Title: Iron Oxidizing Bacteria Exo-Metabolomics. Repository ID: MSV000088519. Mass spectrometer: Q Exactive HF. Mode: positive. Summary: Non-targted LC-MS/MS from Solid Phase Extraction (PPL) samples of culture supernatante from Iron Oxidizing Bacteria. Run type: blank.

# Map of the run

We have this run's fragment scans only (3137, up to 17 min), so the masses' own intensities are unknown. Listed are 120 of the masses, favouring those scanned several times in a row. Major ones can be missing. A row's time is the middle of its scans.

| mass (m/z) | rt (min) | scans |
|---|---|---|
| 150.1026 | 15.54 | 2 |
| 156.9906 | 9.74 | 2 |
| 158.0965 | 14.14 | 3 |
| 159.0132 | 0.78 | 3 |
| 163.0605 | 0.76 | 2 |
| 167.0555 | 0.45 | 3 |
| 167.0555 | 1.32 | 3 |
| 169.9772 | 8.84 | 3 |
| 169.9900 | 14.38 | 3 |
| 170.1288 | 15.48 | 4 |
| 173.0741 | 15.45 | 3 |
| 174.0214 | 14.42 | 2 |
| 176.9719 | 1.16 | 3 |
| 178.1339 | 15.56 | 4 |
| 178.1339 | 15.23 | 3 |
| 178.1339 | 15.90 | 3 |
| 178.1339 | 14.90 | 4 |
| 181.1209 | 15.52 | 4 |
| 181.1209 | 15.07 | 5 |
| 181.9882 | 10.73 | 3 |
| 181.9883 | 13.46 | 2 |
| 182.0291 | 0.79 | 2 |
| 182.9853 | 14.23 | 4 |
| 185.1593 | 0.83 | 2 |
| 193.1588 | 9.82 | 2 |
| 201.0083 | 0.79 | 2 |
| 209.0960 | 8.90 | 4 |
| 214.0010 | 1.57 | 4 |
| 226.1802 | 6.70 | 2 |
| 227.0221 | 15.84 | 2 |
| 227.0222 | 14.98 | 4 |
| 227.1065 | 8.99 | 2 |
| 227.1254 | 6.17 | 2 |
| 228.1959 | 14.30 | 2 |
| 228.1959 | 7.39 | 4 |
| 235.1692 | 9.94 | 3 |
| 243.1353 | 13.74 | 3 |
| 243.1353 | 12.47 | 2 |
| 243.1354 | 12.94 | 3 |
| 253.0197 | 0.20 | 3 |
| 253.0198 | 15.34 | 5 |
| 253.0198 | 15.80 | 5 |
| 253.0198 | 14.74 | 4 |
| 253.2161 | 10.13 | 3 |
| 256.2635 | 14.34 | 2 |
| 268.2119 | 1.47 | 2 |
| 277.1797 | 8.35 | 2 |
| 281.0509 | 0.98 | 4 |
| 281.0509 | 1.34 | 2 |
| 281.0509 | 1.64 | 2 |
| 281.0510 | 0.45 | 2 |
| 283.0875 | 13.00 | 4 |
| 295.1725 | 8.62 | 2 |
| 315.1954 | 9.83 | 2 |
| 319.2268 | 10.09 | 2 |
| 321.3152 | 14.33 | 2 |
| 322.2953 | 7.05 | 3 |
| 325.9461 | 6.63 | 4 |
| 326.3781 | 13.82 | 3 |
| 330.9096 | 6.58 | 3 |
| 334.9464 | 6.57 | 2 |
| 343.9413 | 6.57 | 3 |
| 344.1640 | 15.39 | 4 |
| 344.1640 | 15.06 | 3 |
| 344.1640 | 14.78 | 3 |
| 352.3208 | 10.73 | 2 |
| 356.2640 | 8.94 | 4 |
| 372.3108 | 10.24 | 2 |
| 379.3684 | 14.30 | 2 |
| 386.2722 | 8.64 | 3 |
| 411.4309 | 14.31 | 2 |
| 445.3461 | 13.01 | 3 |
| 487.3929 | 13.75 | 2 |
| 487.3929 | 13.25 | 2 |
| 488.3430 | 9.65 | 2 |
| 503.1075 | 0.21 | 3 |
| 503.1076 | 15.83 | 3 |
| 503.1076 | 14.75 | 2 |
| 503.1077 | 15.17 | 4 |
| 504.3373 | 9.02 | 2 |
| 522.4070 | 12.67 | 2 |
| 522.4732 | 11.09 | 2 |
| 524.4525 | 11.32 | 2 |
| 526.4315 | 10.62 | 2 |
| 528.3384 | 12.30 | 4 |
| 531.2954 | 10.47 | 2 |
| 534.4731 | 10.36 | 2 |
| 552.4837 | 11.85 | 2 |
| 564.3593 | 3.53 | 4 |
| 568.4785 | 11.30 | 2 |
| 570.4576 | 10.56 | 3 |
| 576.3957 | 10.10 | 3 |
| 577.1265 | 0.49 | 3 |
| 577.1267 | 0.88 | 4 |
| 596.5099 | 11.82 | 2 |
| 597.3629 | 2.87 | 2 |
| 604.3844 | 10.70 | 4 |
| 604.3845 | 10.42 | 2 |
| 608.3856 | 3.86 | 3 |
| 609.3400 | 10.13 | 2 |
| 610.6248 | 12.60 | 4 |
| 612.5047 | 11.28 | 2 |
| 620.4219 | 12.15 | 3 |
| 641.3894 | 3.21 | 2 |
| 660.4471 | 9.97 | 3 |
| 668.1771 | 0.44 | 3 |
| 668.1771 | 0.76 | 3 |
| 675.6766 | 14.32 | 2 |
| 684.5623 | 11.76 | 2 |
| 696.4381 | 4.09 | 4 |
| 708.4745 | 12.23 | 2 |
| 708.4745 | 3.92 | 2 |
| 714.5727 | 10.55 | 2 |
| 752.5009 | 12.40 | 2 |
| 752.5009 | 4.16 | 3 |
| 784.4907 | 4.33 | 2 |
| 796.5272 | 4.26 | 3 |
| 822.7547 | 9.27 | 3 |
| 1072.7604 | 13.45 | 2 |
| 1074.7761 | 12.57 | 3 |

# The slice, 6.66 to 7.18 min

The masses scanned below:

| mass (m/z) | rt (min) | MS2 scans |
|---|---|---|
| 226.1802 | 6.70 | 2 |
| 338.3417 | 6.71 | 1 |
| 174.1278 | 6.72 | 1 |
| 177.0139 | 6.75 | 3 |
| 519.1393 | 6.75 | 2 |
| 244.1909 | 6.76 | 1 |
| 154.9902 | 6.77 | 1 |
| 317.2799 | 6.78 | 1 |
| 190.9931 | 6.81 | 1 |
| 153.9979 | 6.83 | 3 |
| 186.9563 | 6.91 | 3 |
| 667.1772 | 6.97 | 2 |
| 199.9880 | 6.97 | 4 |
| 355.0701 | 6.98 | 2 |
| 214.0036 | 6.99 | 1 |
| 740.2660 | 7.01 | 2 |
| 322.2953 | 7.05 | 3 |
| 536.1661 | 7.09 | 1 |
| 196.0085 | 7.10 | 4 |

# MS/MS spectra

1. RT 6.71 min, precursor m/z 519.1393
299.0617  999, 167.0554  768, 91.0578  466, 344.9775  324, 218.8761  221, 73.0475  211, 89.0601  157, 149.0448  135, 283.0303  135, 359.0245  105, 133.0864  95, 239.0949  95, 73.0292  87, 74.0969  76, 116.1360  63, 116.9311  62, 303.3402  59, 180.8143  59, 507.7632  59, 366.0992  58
Reads as siloxane background ion.

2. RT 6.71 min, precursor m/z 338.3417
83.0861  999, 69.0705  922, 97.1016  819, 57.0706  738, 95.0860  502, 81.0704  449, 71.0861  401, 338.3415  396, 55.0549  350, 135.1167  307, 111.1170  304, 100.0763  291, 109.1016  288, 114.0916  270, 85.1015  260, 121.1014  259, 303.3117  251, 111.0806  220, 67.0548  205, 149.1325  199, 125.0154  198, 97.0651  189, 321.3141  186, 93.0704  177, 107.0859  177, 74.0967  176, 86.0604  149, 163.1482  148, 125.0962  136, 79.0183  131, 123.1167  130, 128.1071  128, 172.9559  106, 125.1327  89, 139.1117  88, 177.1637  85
C22H44NO+; most likely C22H43NO as [M+H]+. No structure assigned. Class: Fatty Acyls.
Fragment ions: 55.0549: C4H7+; 57.0706: C4H9+; 67.0548: C5H7+; 69.0705: C5H9+; 71.0861: C5H11+; 74.0967: C4H12N+; 81.0704: C6H9+; 83.0861: C6H11+; 85.1015: C6H13+; 86.0604: C4H8NO+; 93.0704: C7H9+; 95.0860: C7H11+; 97.0651: C6H9O+; 97.1016: C7H13+; 100.0763: C5H10NO+; 107.0859: C8H11+; 109.1016: C8H13+; 111.0806: C7H11O+; 111.1170: C8H15+; 114.0916: C6H12NO+; 121.1014: C9H13+; 123.1167: C9H15+; 125.0962: C8H13O+; 125.1327: C9H17+; 128.1071: C7H14NO+; 135.1167: C10H15+; 139.1117: C9H15O+ (loss of C13H29N); 149.1325: C11H17+; 163.1482: C12H19+; 177.1637: C13H21+; 338.3415: precursor

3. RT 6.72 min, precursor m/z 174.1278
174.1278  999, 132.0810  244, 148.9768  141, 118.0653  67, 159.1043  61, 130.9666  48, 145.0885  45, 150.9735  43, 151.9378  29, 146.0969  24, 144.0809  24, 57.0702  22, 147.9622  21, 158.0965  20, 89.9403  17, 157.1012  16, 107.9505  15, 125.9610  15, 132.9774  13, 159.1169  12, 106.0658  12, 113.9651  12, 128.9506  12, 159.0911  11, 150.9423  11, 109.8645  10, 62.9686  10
[M+H]+ of C12H15N; a weak lead is 2,2,4-Trimethyl-1,2-dihydroquinoline, CC1=CC(C)(C)Nc2ccccc21 or something close to it.
Fragment ions: 57.0702: C4H9+ (loss of C8H7N); 106.0658: C7H8N+ (loss of C5H8); 118.0653: C8H8N+ (loss of C4H8); 132.0810: C9H10N+ (loss of C3H6); 144.0809: C10H10N+ (loss of C2H6); 145.0885: C10H11N+•; 146.0969: C10H12N+ (loss of C2H4); 157.1012: C12H13+ (loss of NH3); 158.0965: C11H12N+ (loss of CH4); 159.1043: C11H13N+•; 174.1278: precursor
Structure candidates for C12H15N [M+H]+, most likely first: 2,2,4-Trimethyl-1,2-dihydroquinoline, CC1=CC(C)(C)Nc2ccccc21 (0.40); not listed (0.60)

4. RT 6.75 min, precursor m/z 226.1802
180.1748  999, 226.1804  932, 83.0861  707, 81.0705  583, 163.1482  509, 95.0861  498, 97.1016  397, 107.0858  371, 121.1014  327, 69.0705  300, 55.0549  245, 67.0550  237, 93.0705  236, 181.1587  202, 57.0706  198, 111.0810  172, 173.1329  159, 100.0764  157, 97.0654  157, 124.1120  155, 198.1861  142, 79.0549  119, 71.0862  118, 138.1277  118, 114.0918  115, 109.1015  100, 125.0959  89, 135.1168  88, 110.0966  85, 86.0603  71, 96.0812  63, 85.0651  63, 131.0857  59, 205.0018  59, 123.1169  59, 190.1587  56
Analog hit: FA 13:1;O2 | [M+H-H2O]+ | delta -0.9840 | +HN -O. Ion formula C13H24NO2+. Reads as O replaced by NH (such as acid to amide). The link is tentative.
Fragment ions: 55.0549: C4H7+ (loss of C9H17NO2); 57.0706: C4H9+ (loss of C9H15NO2); 67.0550: C5H7+ (loss of C8H17NO2); 69.0705: C5H9+ (loss of C8H15NO2); 71.0862: C5H11+ (loss of C8H13NO2); 79.0549: C6H7+ (loss of C7H17NO2); 81.0705: C6H9+ (loss of C7H15NO2); 83.0861: C6H11+ (loss of C7H13NO2); 85.0651: C5H9O+ (loss of C8H15NO); 93.0705: C7H9+ (loss of C6H15NO2); 95.0861: C7H11+ (loss of C6H13NO2); 96.0812: C6H10N+ (loss of C7H14O2); 97.0654: C6H9O+ (loss of C7H15NO); 97.1016: C7H13+ (loss of C6H11NO2); 100.0764: C5H10NO+ (loss of C8H14O); 107.0858: C8H11+ (loss of C5H13NO2); 109.1015: C8H13+ (loss of C5H11NO2); 110.0966: C7H12N+ (loss of C6H12O2); 111.0810: C7H11O+ (loss of C6H13NO); 114.0918: C6H12NO+ (loss of C7H12O); 121.1014: C9H13+ (loss of C4H11NO2); 123.1169: C9H15+ (loss of C4H9NO2); 124.1120: C8H14N+ (loss of C5H10O2); 125.0959: C8H13O+ (loss of C5H11NO); 135.1168: C10H15+ (loss of C3H9NO2); 138.1277: C9H16N+ (loss of C4H8O2); 163.1482: C12H19+ (loss of CH5NO2); 180.1748: C12H22N+ (loss of CH2O2); 181.1587: C12H21O+ (loss of CH3NO); 226.1804: precursor

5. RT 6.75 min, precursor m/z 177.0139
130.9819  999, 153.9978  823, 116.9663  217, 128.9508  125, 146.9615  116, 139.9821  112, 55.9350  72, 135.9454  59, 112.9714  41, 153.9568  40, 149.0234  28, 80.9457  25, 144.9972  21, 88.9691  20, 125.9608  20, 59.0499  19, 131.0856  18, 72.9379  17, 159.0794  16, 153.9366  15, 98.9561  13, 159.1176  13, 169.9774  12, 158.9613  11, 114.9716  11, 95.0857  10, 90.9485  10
Reads as inorganic or metal-containing ion.

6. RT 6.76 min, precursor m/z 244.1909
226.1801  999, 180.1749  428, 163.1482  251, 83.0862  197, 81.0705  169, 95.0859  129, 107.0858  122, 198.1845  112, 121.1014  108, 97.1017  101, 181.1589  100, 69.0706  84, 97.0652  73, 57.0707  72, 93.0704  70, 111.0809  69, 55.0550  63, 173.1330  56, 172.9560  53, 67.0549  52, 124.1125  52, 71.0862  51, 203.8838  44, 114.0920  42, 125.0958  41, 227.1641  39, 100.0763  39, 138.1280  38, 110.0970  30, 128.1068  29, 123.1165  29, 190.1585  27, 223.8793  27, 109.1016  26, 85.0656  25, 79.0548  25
C13H26NO3+; most likely C13H25NO3 as [M+H]+. No structure assigned. Class: Fatty Acyls.
Fragment ions: 55.0550: C4H7+ (loss of C9H19NO3); 57.0707: C4H9+ (loss of C9H17NO3); 67.0549: C5H7+ (loss of C8H19NO3); 69.0706: C5H9+ (loss of C8H17NO3); 71.0862: C5H11+ (loss of C8H15NO3); 81.0705: C6H9+ (loss of C7H17NO3); 83.0862: C6H11+ (loss of C7H15NO3); 93.0704: C7H9+; 95.0859: C7H11+ (loss of C6H15NO3); 97.0652: C6H9O+ (loss of C7H17NO2); 97.1017: C7H13+ (loss of C6H13NO3); 107.0858: C8H11+; 111.0809: C7H11O+ (loss of C6H15NO2); 114.0920: C6H12NO+ (loss of C7H14O2); 121.1014: C9H13+; 124.1125: C8H14N+ (loss of C5H12O3); 125.0958: C8H13O+ (loss of C5H13NO2); 163.1482: C12H19+; 173.1330: C13H17+; 180.1749: C12H22N+ (loss of CH2O2 + H2O); 181.1589: C12H21O+ (loss of CH5NO2); 226.1801: C13H24NO2+ (loss of H2O)
Structure candidates for C13H25NO3 [M+H]+, most likely first: 13-amino-13-oxotridecanoic acid, NC(=O)CCCCCCCCCCCC(=O)O (in silico) (0.21); not listed (0.79)

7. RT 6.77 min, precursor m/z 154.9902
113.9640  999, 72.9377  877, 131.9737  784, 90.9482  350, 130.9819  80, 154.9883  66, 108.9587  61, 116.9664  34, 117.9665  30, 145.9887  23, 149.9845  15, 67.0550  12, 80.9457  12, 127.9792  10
Reads as inorganic or metal-containing ion.

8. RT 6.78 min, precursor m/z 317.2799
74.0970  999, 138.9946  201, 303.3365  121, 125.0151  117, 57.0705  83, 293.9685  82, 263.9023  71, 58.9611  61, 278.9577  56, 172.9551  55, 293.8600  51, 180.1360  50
Fragments with one fitting formula: 74.0970 C4H12N+, 57.0705 C4H9+. Tentative formulas, best first: C17H37N2O3+ 0.18.

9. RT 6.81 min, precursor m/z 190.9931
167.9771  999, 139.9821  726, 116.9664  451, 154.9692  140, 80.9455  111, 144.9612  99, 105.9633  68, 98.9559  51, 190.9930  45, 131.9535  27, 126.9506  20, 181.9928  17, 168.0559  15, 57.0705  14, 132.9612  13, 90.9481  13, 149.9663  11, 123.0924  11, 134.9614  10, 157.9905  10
Reads as inorganic or metal-containing ion.

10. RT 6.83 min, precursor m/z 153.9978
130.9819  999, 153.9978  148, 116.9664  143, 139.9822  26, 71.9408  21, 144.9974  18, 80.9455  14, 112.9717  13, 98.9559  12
Reads as inorganic or metal-containing ion.

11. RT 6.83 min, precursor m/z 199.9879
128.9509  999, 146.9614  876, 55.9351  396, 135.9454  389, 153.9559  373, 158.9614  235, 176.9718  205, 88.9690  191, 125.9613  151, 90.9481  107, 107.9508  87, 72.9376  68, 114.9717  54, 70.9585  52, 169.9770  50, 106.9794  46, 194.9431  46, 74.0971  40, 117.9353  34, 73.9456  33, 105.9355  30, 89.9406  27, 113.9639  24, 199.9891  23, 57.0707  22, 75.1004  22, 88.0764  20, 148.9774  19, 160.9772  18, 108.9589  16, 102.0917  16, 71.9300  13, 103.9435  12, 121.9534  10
Reads as inorganic or metal-containing ion.

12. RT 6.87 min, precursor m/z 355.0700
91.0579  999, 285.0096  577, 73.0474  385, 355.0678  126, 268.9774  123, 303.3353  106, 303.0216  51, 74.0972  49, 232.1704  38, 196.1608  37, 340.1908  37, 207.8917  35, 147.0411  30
Reads as siloxane background ion.

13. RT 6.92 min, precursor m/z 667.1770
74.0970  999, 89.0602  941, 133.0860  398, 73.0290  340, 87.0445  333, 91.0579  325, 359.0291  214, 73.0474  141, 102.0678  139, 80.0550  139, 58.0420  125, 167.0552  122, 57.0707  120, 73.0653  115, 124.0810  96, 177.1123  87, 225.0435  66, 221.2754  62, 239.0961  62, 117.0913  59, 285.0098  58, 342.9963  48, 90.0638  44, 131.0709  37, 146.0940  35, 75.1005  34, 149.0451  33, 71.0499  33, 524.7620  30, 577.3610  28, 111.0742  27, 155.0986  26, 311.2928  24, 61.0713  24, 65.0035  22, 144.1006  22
Fragments with one fitting formula: 133.0860 C6H13O3+, 117.0913 C6H13O2+, 89.0602 C4H9O2+, 87.0445 C4H7O2+, 74.0970 C4H12N+, 73.0653 C4H9O+, 73.0290 C3H5O2+. Commonly read as 133.0860 (polyethylene glycol unit), 89.0602 (polyethylene glycol unit), though other structures fit.

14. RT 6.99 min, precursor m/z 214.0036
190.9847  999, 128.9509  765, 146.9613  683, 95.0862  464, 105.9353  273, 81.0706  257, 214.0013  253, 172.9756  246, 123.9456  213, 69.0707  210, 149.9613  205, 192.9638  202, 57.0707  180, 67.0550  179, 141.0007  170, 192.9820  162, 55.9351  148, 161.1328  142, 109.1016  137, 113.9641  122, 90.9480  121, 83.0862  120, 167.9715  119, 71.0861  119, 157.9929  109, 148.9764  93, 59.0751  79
Likely iron adduct ion: FeC6H10N2O3+.

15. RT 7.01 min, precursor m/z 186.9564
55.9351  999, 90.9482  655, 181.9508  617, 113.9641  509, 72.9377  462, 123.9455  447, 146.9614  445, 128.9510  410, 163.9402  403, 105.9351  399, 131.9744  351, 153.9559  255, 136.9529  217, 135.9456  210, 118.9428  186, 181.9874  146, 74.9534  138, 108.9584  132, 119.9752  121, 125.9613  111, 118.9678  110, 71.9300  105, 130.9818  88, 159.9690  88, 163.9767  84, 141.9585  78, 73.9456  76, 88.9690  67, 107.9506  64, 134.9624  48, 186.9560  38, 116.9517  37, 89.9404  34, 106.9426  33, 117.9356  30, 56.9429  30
Reads as inorganic or metal-containing ion.

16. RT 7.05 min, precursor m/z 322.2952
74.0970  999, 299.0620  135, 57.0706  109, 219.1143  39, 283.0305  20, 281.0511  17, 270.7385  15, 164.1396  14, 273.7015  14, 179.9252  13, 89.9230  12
Fragments with one fitting formula: 74.0970 C4H12N+, 57.0706 C4H9+.

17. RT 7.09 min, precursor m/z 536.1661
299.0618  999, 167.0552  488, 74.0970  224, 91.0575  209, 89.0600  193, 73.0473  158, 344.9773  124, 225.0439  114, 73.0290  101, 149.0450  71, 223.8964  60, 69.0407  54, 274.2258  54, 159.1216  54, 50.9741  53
Fragments with one fitting formula: 149.0450 C5H9O5+, 89.0600 C4H9O2+, 74.0970 C4H12N+, 73.0290 C3H5O2+. Commonly read as 89.0600 (polyethylene glycol unit), though other structures fit.

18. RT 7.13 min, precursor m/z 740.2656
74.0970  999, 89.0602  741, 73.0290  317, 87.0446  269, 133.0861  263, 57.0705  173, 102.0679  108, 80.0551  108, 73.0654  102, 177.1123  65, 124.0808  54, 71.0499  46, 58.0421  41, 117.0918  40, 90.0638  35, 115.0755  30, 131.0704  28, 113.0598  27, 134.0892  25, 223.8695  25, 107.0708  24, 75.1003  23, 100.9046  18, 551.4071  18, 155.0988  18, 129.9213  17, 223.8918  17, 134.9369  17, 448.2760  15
Fragments with one fitting formula: 133.0861 C6H13O3+, 89.0602 C4H9O2+, 87.0446 C4H7O2+, 74.0970 C4H12N+, 73.0654 C4H9O+, 73.0290 C3H5O2+, 57.0705 C4H9+. Commonly read as 133.0861 (polyethylene glycol unit), 89.0602 (polyethylene glycol unit), though other structures fit.

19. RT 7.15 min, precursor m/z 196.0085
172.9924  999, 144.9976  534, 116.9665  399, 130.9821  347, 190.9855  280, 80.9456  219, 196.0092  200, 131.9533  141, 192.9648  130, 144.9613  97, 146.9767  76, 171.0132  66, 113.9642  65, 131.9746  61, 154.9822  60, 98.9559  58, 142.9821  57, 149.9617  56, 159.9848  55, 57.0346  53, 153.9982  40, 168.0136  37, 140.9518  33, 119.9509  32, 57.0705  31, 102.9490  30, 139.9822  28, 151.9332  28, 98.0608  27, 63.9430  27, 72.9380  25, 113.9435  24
Reads as inorganic or metal-containing ion.

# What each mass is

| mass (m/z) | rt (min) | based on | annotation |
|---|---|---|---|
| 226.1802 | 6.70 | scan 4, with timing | probably [M+H-H2O]+ of the molecule that gives 244.1909 (C13H25NO3) |
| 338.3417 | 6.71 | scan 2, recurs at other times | probably C22H43NO [M+H]+ (perhaps background, or a peak's tail) |
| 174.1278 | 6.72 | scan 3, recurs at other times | tentatively 2,2,4-Trimethyl-1,2-dihydroquinoline or an isomer, C12H15N [M+H]+, usually a lab contaminant (perhaps background, or a peak's tail) |
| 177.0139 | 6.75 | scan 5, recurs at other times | probably an inorganic or metal-containing ion (perhaps background, or a peak's tail) |
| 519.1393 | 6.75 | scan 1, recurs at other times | probably a siloxane background ion (perhaps background, or a peak's tail) |
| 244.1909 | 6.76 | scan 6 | probably C13H25NO3 [M+H]+ |
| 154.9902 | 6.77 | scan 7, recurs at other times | probably an inorganic or metal-containing ion (perhaps background, or a peak's tail) |
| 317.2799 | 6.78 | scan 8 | no label |
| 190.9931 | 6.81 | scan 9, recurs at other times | probably an inorganic or metal-containing ion (perhaps background, or a peak's tail) |
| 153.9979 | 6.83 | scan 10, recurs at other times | probably an inorganic or metal-containing ion (perhaps background, or a peak's tail) |
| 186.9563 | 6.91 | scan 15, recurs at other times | probably an inorganic or metal-containing ion (perhaps background, or a peak's tail) |
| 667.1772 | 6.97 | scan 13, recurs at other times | no label (perhaps background, or a peak's tail) |
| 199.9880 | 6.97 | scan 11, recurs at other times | probably an inorganic or metal-containing ion (perhaps background, or a peak's tail) |
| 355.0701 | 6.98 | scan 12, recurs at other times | probably a siloxane background ion (perhaps background, or a peak's tail) |
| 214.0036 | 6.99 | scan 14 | probably an iron adduct ion |
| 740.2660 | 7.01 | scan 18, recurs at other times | no label (perhaps background, or a peak's tail) |
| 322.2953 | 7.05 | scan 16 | no label |
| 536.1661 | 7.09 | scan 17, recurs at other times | no label (perhaps background, or a peak's tail) |
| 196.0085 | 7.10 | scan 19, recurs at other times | probably an inorganic or metal-containing ion (perhaps background, or a peak's tail) |

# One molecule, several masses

- At 6.76 min, 2 masses probably come from one molecule, C13H25NO3: 244.1909 [M+H]+ and 226.1802 [M+H-H2O]+.